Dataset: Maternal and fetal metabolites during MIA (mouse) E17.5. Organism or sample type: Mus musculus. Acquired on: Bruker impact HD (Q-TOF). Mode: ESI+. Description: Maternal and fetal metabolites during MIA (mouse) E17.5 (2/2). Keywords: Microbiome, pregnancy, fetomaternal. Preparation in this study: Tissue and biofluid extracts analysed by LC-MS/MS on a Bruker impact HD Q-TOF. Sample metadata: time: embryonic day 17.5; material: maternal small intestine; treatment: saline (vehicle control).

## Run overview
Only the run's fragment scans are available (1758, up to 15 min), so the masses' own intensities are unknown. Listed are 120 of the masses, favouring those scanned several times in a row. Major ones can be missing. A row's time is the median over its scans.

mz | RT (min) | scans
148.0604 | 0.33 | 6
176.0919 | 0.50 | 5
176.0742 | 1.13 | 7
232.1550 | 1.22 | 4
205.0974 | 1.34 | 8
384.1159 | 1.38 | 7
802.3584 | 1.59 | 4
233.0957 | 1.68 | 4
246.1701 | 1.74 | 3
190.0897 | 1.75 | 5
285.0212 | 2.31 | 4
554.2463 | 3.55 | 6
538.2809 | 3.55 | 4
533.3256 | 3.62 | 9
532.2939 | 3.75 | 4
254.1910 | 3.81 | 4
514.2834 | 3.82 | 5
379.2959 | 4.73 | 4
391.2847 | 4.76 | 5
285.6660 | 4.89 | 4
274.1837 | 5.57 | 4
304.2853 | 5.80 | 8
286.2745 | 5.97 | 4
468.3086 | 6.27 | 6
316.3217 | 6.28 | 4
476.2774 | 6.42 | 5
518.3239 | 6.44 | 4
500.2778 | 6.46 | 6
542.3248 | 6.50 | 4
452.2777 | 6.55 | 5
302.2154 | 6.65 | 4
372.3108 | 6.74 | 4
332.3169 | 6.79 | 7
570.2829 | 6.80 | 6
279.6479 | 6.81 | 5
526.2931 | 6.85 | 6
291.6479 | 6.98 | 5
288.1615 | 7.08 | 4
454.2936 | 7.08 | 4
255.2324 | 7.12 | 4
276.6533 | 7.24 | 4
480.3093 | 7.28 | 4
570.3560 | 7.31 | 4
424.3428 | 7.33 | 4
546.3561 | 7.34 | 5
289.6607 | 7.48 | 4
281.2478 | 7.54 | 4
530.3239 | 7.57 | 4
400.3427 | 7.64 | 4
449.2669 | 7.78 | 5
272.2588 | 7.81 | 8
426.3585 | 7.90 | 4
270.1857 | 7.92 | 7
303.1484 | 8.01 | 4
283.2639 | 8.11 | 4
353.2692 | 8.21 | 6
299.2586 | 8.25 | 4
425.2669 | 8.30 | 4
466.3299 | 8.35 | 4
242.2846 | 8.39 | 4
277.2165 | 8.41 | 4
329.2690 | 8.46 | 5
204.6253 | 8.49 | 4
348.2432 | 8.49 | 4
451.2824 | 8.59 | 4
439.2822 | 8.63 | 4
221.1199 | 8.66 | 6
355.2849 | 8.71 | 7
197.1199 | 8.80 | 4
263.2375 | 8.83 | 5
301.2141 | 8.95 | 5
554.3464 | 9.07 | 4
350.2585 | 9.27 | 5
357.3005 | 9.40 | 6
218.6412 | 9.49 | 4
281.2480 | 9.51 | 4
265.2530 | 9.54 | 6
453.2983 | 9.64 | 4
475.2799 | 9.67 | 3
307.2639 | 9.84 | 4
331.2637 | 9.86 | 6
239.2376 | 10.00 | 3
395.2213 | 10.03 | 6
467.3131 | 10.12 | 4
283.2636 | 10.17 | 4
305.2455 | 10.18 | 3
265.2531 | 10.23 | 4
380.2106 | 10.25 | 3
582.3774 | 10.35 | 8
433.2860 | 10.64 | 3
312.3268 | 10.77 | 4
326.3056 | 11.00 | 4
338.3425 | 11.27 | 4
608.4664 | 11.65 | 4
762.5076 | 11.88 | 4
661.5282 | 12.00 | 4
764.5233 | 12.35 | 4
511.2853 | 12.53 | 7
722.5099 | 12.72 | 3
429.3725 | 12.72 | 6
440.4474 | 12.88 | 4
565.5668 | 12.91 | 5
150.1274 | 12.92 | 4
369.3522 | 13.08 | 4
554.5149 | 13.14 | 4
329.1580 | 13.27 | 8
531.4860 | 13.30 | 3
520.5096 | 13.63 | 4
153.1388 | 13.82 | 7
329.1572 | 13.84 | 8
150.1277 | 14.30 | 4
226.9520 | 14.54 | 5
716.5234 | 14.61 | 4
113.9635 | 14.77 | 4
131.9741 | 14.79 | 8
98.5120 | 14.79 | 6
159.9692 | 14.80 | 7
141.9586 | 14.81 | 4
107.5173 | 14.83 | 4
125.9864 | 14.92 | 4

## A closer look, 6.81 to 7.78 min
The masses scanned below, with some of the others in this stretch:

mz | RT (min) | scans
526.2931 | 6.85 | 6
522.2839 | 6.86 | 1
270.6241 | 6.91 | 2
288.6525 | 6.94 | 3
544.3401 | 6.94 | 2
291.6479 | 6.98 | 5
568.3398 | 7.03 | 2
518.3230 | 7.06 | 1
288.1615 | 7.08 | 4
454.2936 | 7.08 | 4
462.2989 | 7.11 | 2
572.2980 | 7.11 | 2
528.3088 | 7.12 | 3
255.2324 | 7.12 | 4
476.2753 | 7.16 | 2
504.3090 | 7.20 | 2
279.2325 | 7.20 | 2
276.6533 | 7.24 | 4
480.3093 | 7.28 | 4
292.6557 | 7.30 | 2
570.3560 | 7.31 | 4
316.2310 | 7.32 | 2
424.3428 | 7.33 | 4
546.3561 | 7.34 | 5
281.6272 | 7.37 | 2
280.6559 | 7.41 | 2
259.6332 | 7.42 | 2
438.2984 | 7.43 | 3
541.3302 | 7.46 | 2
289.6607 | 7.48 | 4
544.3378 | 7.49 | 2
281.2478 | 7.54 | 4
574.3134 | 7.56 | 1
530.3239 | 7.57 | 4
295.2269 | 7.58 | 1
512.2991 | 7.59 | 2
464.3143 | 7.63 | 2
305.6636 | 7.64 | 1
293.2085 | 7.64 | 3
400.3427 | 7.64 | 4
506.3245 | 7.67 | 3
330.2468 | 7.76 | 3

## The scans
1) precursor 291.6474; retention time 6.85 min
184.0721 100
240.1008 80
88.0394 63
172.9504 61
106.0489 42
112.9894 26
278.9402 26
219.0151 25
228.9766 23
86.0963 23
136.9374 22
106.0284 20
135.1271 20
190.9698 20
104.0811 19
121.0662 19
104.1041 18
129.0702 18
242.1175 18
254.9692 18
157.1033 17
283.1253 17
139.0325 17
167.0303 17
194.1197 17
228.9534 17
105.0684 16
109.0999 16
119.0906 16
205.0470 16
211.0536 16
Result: Small ions: 88.0394 C3H6NO2+, 86.0963 C5H12N+. Formula: undetermined. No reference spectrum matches.

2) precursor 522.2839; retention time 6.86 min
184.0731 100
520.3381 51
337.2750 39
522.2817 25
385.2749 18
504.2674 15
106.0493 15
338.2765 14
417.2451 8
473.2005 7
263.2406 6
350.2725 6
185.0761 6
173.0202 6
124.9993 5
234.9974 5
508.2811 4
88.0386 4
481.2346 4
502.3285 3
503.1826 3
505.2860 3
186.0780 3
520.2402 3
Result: Probably LPS 18:2, C24H44NO9P, as [M+H]+.
Annotated peaks:
522.2817: precursor
184.0731: C5H15NO4P+
173.0202: C3H10O6P+
124.9993: C2H6O4P+
106.0493: C3H8NO3+
88.0386: C3H6NO2+

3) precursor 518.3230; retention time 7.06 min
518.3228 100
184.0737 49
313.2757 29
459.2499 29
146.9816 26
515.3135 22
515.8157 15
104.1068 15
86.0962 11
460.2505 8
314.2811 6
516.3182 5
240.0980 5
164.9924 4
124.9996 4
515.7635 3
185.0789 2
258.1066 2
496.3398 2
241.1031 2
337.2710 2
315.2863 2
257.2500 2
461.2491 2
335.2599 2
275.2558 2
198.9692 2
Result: The ion is C24H50NNaO7P+. Likely class: Glycerophospholipids.
Annotated peaks:
518.3228: precursor
337.2710: C19H38NaO3+
313.2757: C22H35N+•
164.9924: C2H7NaO5P+
146.9816: C2H5NaO4P+
104.1068: C5H14NO+
86.0962: C5H12N+

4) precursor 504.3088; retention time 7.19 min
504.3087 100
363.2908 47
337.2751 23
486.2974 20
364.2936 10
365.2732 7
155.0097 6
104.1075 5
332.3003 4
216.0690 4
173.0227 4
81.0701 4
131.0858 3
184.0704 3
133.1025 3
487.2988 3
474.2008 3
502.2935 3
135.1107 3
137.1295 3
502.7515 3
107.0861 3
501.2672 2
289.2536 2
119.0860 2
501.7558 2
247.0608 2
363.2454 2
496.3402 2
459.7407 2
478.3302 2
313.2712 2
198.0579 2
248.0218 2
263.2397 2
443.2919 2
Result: The ion is C25H47NO7P+.

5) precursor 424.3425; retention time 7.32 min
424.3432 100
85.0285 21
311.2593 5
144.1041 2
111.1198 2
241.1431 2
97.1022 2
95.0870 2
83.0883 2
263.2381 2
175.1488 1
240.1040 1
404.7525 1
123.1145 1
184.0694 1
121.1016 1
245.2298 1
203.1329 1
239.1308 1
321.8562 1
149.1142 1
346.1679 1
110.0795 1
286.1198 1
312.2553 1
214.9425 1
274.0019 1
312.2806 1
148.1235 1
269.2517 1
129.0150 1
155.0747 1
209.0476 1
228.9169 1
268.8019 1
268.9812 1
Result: The ion is C25H46NO4+. Likely class: Fatty Acyls.
Annotated peaks:
424.3432: precursor
241.1431: C13H21O4+
175.1488: C13H19+
121.1016: C9H13+
85.0285: C4H5O2+

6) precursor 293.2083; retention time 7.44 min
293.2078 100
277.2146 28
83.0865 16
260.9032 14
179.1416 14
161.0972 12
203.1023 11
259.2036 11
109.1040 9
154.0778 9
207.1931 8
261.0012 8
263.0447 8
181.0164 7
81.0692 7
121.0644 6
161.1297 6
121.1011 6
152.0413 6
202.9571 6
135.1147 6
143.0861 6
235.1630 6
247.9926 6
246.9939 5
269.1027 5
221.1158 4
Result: Formula: undetermined. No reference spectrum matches.

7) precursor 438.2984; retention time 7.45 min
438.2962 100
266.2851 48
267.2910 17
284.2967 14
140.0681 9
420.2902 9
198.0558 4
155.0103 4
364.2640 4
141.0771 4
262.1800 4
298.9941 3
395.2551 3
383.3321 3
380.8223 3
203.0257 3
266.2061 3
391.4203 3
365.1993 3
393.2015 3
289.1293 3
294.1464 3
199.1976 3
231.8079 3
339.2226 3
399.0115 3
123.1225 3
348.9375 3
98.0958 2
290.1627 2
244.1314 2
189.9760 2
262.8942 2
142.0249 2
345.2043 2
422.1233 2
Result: The ion is C21H45NO6P+.

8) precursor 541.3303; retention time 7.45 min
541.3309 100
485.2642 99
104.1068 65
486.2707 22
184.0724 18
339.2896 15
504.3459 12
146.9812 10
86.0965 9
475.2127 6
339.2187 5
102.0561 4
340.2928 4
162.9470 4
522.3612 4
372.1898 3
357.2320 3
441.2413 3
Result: Small ions: 104.1068 C5H14NO+, 86.0965 C5H12N+. Formula: undetermined. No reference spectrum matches.

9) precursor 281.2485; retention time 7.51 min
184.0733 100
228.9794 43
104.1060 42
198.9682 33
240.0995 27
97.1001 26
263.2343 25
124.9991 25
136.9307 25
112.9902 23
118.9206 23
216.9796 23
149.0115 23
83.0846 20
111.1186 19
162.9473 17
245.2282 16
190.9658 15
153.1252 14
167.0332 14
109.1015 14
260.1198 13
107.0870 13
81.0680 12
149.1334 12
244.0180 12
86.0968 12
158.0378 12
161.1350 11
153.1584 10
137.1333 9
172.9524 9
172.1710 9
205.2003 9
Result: Neutral losses: 2 H2O to 245.2282. Small ions: 109.1015 C8H13+. Formula: undetermined. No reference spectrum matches.

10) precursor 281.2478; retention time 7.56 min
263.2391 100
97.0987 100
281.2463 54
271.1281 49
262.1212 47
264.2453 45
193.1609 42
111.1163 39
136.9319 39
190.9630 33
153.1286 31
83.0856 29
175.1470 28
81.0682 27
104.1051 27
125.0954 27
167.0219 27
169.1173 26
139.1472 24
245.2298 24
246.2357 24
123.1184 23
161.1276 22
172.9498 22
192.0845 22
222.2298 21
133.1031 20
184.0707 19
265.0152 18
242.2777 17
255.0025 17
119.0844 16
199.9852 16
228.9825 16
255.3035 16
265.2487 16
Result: The ion is C18H33O2+. Some main peaks are unassigned, so the spectrum may be mixed.

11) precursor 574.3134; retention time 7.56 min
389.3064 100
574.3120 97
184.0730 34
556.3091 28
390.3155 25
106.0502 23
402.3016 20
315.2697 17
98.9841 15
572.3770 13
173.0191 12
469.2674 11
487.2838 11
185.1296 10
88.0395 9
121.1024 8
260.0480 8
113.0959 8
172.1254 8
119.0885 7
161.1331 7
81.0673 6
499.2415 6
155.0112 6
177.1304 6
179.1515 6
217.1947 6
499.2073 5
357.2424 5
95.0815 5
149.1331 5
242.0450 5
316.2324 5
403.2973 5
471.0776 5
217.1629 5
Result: Lipid LPS 22:4 (C28H48NO9P, [M+H]+); chains and positions are not fixed.
Annotated peaks:
574.3120: precursor
403.2973: C22H44O4P+
357.2424: C23H33O3+
260.0480: C13H11NO3P+
242.0450: C13H8NO4+
217.1947: C16H25+
184.0730: C5H15NO4P+
161.1331: C12H17+
155.0112: C3H8O5P+
149.1331: C11H17+
113.0959: C7H13O+
106.0502: C3H8NO3+
98.9841: H4O4P+
88.0395: C3H6NO2+

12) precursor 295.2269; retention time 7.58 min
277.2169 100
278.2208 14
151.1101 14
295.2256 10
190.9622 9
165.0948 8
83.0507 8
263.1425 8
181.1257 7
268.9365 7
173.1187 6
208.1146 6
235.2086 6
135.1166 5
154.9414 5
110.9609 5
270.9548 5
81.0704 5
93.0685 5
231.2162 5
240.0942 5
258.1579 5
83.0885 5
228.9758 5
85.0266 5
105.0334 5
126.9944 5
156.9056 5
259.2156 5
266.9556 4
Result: The ion is C18H31O3+.
Annotated peaks:
295.2256: precursor
277.2169: C18H29O2+
135.1166: C10H15+
105.0334: C7H5O+
81.0704: C6H9+

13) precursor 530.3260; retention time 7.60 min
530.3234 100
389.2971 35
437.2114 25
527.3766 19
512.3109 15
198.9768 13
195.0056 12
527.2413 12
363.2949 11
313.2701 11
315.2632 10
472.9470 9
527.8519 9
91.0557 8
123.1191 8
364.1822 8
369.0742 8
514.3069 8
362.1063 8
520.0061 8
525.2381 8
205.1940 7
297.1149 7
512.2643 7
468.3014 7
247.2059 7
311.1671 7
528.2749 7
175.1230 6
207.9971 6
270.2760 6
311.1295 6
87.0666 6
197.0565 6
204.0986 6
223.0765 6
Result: Ion formula probably C27H49NO7P+. This scan alone may not settle the call.

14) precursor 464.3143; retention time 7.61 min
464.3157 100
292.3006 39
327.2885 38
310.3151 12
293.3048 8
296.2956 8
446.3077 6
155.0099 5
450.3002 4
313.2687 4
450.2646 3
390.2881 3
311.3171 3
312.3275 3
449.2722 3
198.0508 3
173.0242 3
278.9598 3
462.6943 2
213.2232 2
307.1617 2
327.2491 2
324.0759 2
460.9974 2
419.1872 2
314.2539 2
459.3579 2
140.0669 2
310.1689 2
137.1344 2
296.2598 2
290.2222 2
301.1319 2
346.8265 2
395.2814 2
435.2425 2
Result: Ion formula probably C23H47NO6P+. Likely class: Glycerophospholipids.
Annotated peaks:
464.3157: precursor
327.2885: C20H39O3+
296.2956: C19H38NO+
292.3006: C20H38N+
155.0099: C3H8O5P+

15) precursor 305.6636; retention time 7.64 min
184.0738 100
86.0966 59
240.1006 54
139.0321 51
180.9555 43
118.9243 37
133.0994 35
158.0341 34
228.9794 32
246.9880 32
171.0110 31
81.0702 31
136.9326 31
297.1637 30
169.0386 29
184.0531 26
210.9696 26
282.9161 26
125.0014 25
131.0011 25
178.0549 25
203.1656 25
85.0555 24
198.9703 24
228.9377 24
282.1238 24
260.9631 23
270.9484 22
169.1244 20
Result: Small ions: 86.0966 C5H12N+, 81.0702 C6H9+. Formula: undetermined. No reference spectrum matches.

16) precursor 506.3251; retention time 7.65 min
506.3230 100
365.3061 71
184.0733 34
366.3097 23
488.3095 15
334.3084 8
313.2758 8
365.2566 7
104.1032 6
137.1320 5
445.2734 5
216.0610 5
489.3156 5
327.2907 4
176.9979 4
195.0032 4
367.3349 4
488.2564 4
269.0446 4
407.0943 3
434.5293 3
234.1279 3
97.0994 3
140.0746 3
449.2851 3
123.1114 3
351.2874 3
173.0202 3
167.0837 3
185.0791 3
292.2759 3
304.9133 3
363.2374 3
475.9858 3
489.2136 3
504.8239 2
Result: Ion formula probably C25H49NO7P+. Likely class: Glycerophospholipids.
Annotated peaks:
506.3230: precursor
365.3061: C23H41O3+
365.2566: C21H35NO4+•
313.2758: C22H35N+•
234.1279: C17H16N+
184.0733: C5H15NO4P+
173.0202: C3H10O6P+
137.1320: C10H17+

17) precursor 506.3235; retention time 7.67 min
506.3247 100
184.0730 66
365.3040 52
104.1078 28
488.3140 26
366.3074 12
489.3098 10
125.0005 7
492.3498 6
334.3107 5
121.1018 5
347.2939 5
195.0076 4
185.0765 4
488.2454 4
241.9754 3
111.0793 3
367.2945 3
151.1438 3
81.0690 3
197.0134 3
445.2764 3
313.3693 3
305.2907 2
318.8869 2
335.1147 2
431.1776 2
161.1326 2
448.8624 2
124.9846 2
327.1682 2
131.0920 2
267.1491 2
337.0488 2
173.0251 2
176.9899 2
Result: The ion is C25H49NO7P+. Likely class: Glycerophospholipids.
Annotated peaks:
506.3247: precursor
488.3140: C25H47NO6P+
365.3040: C23H41O3+
347.2939: C23H39O2+
334.3107: C22H40NO+
184.0730: C5H15NO4P+
125.0005: C2H6O4P+
121.1018: C9H13+
104.1078: C5H14NO+
81.0690: C6H9+

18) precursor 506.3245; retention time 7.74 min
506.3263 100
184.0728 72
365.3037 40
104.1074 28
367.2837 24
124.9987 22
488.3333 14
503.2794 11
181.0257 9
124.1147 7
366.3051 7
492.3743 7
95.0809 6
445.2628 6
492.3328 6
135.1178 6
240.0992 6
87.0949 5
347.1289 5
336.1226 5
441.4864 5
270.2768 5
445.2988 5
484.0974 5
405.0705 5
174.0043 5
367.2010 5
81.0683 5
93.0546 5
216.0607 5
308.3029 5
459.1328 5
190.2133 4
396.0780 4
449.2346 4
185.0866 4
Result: Ion formula probably C25H49NO7P+. Likely class: Glycerophospholipids.
Annotated peaks:
506.3263: precursor
367.2837: C22H39O4+
365.3037: C23H41O3+
240.0992: C8H19NO5P+
184.0728: C5H15NO4P+
181.0257: C5H10O5P+
104.1074: C5H14NO+
93.0546: C3H9O3+

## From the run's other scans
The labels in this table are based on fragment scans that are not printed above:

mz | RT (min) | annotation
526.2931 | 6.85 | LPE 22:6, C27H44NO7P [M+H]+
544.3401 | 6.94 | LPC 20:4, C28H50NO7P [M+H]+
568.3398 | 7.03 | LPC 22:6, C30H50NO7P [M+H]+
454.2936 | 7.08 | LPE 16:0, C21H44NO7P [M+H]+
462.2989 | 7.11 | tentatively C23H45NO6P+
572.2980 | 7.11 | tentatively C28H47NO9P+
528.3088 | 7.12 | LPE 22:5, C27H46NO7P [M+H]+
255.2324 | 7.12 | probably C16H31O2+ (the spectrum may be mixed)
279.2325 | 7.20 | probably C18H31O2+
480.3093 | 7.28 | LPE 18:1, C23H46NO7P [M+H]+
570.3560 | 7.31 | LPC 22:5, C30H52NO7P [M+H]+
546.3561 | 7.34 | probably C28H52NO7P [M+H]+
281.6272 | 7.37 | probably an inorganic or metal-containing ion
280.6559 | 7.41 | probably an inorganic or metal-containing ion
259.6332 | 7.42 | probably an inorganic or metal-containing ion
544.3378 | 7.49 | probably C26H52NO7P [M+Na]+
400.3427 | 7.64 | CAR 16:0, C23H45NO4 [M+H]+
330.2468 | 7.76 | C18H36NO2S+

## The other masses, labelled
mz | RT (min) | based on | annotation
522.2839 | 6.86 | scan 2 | likely LPS 18:2, C24H44NO9P [M+H]+
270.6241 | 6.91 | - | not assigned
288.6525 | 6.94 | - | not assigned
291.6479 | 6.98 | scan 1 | not assigned
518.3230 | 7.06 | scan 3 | C24H50NNaO7P+
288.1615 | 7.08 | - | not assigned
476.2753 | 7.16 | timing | probably [M+Na]+ of the molecule that gives 454.2936 (LPE 16:0)
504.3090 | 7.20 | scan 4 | probably C25H47NO7P+
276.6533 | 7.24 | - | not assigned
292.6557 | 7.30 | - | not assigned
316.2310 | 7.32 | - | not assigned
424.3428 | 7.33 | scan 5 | C25H46NO4+
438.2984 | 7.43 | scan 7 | probably C21H45NO6P+
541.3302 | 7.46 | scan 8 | not assigned
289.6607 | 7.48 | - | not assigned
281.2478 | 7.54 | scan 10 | probably C18H33O2+ (the spectrum may be mixed)
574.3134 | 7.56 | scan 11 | LPS 22:4, C28H48NO9P [M+H]+
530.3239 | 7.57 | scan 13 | tentatively C27H49NO7P+
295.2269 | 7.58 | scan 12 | C18H31O3+
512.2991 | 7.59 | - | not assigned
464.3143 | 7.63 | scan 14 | tentatively C23H47NO6P+
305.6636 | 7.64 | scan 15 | not assigned
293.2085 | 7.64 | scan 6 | not assigned
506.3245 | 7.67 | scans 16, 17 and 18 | tentatively C25H49NO7P+

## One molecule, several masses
- At 7.08 min, 2 masses probably come from one molecule, LPE 16:0 (C21H44NO7P): 454.2936 [M+H]+ and 476.2753 [M+Na]+.